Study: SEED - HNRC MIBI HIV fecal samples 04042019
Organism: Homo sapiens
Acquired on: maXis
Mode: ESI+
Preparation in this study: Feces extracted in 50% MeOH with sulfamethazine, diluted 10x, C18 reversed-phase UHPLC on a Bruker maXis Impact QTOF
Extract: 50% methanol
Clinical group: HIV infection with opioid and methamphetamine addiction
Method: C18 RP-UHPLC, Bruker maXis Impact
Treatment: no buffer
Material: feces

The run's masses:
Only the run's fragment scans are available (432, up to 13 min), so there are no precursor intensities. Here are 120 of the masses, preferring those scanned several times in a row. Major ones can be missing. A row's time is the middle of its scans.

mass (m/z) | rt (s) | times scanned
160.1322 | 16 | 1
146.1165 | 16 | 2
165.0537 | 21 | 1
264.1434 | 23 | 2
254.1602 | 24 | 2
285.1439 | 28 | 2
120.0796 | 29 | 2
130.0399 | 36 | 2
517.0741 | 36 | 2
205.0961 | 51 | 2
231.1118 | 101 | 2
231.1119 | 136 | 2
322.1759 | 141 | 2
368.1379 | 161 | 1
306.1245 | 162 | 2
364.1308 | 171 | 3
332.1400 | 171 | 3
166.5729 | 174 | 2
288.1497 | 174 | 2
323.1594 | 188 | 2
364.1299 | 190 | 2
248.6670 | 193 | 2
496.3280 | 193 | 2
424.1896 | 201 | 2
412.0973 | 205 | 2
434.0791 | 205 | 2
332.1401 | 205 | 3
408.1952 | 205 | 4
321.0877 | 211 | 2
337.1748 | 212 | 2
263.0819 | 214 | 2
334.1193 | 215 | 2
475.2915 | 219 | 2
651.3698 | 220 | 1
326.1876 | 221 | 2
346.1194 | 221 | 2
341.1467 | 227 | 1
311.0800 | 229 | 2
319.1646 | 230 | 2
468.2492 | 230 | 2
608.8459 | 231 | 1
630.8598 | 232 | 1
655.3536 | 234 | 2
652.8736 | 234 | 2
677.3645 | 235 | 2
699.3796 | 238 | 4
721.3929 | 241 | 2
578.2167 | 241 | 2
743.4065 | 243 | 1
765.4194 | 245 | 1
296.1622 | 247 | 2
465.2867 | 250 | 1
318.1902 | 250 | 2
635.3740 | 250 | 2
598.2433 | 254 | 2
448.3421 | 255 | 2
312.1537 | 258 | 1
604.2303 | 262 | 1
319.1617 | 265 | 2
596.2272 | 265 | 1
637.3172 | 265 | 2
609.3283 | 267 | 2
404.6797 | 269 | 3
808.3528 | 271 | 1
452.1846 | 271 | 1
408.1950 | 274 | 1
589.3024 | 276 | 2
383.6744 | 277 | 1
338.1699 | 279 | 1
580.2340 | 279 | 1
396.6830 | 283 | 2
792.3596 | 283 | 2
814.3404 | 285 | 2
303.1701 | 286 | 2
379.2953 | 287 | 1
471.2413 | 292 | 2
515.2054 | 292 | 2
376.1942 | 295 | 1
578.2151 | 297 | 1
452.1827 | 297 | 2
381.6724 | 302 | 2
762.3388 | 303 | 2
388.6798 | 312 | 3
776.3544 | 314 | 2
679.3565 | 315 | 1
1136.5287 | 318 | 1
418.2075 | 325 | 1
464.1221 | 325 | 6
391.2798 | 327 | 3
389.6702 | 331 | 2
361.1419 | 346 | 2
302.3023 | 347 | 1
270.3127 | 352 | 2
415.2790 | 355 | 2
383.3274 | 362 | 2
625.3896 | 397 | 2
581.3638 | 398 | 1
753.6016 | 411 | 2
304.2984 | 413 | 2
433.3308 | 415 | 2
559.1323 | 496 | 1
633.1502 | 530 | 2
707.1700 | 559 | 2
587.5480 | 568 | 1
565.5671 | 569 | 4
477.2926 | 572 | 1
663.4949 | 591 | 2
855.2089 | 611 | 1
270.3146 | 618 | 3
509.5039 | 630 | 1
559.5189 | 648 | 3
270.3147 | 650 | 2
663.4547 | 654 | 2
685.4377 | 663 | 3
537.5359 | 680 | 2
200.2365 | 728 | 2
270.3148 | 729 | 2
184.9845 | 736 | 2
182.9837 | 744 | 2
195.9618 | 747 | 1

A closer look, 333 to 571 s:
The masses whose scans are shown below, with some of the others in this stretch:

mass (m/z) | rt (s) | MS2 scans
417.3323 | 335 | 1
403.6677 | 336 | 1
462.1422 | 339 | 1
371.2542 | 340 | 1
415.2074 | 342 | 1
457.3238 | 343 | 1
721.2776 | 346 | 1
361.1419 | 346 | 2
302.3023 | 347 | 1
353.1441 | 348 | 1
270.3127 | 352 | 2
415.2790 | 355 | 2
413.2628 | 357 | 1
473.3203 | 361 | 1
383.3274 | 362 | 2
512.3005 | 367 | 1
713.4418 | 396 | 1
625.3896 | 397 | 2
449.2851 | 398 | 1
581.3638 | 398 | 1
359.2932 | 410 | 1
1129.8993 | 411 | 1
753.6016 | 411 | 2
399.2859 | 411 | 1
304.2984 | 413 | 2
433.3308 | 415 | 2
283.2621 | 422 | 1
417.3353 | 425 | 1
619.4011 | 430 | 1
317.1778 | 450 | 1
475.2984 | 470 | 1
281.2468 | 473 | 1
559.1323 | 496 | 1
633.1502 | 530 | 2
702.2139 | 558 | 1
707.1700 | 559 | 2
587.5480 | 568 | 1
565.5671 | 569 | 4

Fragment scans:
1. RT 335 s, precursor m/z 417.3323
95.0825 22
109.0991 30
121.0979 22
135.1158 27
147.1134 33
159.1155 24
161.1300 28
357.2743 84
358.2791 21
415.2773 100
Tentative composition C27H45O3+. Estimated probability 0.59.
Fragment ions:
  m/z 357.2743 C24H37O2+ (C3H8O lost)
  m/z 161.1300 C12H17+
  m/z 159.1155 C12H15+
  m/z 135.1158 C10H15+
  m/z 109.0991 C8H13+

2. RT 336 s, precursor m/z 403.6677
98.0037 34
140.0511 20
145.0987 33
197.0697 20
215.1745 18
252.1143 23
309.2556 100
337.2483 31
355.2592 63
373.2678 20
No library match. No formula scored well.

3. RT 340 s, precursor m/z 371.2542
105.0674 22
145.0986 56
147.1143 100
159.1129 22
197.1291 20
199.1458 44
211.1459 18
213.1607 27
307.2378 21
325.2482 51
Composition C24H35O3+; not identified further. A better scan would help confirm this. Much of the strong signal is not assigned to this ion.

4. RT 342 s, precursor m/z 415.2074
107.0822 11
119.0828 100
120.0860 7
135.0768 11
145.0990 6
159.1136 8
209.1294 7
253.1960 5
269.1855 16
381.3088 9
Tentative composition C22H32NaO6+. Estimated probability 0.56.
Fragment ions:
  m/z 269.1855 C17H26NaO+ (C5H6O5 lost)
  m/z 145.0990 C11H13+
  m/z 135.0768 C7H12NaO+

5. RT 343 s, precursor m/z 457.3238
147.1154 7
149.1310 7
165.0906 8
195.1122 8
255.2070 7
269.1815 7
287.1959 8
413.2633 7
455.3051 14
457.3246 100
Tentative composition C27H46NaO4+. A better scan would help confirm this. Estimated probability 0.58.
Fragment ions:
  m/z 457.3246 precursor
  m/z 413.2633 C24H38NaO4+ (C3H8 lost)
  m/z 287.1959 C17H28NaO2+ (C10H18O2 lost)
  m/z 165.0906 C10H13O2+
  m/z 149.1310 C11H17+
  m/z 147.1154 C11H15+

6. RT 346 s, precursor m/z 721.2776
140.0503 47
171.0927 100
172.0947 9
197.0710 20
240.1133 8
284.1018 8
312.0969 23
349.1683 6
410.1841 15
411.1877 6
[M+H]+ of C36H44N6O6S2, probably CC(C)c1nc(CN(C)C(=O)NC(CC(=O)O)C(=O)NC(CCC(Cc2ccccc2)NC(=O)OCc2cncs2)Cc2ccccc2)cs1. Estimated probability 0.76. Likely class: Carboxylic acids and derivatives.
Fragment ions:
  m/z 240.1133 C11H18N3OS+
  m/z 171.0927 C8H15N2S+
Ranked candidates for C36H44N6O6S2 [M+H]+:
  CC(C)c1nc(CN(C)C(=O)NC(CC(=O)O)C(=O)NC(CCC(Cc2ccccc2)NC(=O)OCc2cncs2)Cc2ccccc2)cs1 (76%)
  something else (24%)

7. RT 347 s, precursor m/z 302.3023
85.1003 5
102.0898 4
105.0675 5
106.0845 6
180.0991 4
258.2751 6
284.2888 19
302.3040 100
Composition C18H40NO2+; not identified further.

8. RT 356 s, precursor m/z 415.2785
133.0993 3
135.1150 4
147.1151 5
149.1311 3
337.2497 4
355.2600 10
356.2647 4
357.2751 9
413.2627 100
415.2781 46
Composition C24H40NaO4+; not identified further.

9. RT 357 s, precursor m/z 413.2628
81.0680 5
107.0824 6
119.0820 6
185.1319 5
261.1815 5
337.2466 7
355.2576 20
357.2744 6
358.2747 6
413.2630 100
Ion C24H38NaO4+, likely [M+Na]+ of C24H38O4; structure open. Estimated probability 0.78. Likely class: Steroids and steroid derivatives. A better scan would help confirm this.
Fragment ions:
  m/z 413.2630 precursor
  m/z 337.2466 C22H34NaO+ (C2H4O3 lost)
  m/z 185.1319 C14H17+
Ranked candidates for C24H38O4 [M+Na]+:
  3a,7k-chenodeoxy-cholic-acid, CC(CCC(=O)O)C1CCC2C3C(=O)CC4CC(O)CCC4(C)C3CCC12C (12%)
  12-Ketolithocholic acid, CC(CCC(=O)O)C1CCC2C3CCC4CC(O)CCC4(C)C3CC(=O)C12C (9%)
  3beta,6beta-Dihydroxychol-4-en-24-oic Acid, CC(CCC(=O)O)C1CCC2C3CC(O)C4=CC(O)CCC4(C)C3CCC12C (5%)
  something else (74%)

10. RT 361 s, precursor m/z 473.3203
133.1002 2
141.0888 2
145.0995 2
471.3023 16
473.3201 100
Composition C27H46NaO5+; not identified further. A better scan would help confirm this.

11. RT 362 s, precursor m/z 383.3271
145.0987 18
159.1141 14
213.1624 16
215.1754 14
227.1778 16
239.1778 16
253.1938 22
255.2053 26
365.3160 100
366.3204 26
Ion C27H43O+, likely [M+H-2H2O]+ of C27H46O3; structure open. Estimated probability 0.89. Likely class: Steroids and steroid derivatives.
Fragment ions:
  m/z 365.3160 C27H41+ (H2O lost)
  m/z 253.1938 C19H25+ (C8H18O lost)
  m/z 239.1778 C18H23+ (C9H20O lost)
  m/z 227.1778 C17H23+ (C10H20O lost)
  m/z 213.1624 C16H21+ (C11H22O lost)

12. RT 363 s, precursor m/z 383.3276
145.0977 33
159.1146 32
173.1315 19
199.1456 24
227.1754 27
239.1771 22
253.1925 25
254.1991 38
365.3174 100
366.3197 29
Tentative composition C27H43O+. Estimated probability 0.66. Likely class: Steroids and steroid derivatives.
Fragment ions:
  m/z 365.3174 C27H41+ (H2O lost)
  m/z 254.1991 C19H26+•
  m/z 253.1925 C19H25+ (C8H18O lost)
  m/z 239.1771 C18H23+ (C9H20O lost)
  m/z 199.1456 C15H19+ (C12H24O lost)
  m/z 173.1315 C13H17+
  m/z 159.1146 C12H15+
Ranked candidates for C27H42O [M+H]+:
  7-dehydrodesmosterol, CC(C)=CCCC(C)C1CCC2C3=CC=C4CC(O)CCC4(C)C3CCC21C (27%)
  C=C(C)CCCC(C)C1CCC2C3=CC=C4CC(O)CCC4(C)C3CCC21C (6%)
  5,7,22-Cholestatrien-3beta-ol, CC(C)CC=CC(C)C1CCC2C3=CC=C4CC(O)CCC4(C)C3CCC21C (5%)
  something else (62%)

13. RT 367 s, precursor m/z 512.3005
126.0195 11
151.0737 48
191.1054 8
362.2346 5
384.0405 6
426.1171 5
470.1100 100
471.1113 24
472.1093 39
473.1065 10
Tentative composition C27H46NO6S+. Much of the strong signal is not assigned to this ion.

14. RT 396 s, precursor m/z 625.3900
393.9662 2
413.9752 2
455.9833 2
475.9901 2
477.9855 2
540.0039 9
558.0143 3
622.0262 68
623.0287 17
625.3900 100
Tentative composition C32H58NaO10+. This ion alone may not settle the call.

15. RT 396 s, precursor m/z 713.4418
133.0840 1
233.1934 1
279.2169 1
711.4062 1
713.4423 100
Tentative composition C36H66NaO12+. A better scan would help confirm this.

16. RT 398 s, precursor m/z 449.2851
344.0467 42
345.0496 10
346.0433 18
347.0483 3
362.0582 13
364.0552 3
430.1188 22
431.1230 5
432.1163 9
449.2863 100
Tentative composition C24H42NaO6+. This ion alone may not settle the call. Much of the strong signal is not assigned to this ion.

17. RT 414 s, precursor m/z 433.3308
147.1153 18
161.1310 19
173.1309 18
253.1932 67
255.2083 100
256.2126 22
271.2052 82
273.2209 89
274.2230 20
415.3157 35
Composition C27H45O4+; not identified further. A better scan would help confirm this.

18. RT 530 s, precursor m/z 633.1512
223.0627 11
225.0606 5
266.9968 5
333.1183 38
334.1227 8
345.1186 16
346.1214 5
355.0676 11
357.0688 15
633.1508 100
Likely siloxane background ion. A better scan would help confirm this. Estimated probability 0.89.

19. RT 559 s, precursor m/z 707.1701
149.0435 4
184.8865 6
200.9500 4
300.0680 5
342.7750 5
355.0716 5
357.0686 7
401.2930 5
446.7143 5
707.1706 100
Likely siloxane background ion. A better scan would help confirm this. Estimated probability 0.88.

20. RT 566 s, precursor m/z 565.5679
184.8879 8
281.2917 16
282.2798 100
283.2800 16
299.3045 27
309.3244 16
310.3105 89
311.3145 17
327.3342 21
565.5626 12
Tentative composition C36H73N2O2+. The call may need more than this one scan.

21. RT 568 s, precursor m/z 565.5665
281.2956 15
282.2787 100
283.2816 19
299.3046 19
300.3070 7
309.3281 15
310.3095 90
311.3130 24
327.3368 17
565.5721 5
Tentative composition C36H73N2O2+. The call may need more than this one scan.

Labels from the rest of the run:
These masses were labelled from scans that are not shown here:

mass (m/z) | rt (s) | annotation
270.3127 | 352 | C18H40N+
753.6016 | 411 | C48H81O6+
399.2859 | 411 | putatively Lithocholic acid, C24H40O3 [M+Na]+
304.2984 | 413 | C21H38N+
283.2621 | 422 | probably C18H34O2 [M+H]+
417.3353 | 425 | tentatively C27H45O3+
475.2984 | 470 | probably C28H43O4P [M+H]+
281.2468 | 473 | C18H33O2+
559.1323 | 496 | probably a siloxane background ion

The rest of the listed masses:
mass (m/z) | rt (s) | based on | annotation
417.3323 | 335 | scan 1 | tentatively C27H45O3+
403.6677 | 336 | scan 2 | unassigned
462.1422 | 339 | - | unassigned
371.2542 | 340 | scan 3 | probably C24H35O3+ (the spectrum may be mixed)
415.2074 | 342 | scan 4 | tentatively C22H32NaO6+
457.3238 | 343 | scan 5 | tentatively C27H46NaO4+
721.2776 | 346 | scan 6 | likely CC(C)c1nc(CN(C)C(=O)NC(CC(=O)O)C(=O)NC(CCC(Cc2ccccc2)NC(=O)OCc2cncs2)Cc2ccccc2)cs1, C36H44N6O6S2 [M+H]+
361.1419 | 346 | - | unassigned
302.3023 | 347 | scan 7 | probably C18H40NO2+
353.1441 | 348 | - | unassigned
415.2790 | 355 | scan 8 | probably C24H40NaO4+
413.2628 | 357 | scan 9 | probably C24H38O4 [M+Na]+
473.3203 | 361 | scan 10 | probably C27H46NaO5+
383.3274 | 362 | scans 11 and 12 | probably C27H46O3 [M+H-2H2O]+
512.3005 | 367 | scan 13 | tentatively C27H46NO6S+ (the spectrum may be mixed)
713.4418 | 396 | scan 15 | tentatively C36H66NaO12+
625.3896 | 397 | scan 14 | tentatively C32H58NaO10+
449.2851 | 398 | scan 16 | tentatively C24H42NaO6+ (the spectrum may be mixed)
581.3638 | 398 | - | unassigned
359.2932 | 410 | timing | probably [M+H-H2O]+ of the molecule that gives 399.2859 (putatively Lithocholic acid)
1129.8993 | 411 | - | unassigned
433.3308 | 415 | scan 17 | probably C27H45O4+
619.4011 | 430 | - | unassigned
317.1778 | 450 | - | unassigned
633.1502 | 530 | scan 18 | probably a siloxane background ion
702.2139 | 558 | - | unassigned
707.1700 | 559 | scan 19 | probably a siloxane background ion
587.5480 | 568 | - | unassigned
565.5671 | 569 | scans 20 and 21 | tentatively C36H73N2O2+

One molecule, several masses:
- At 411 s, 2 masses probably come from one molecule, putatively Lithocholic acid (C24H40O3): 399.2859 [M+Na]+ and 359.2932 [M+H-H2O]+.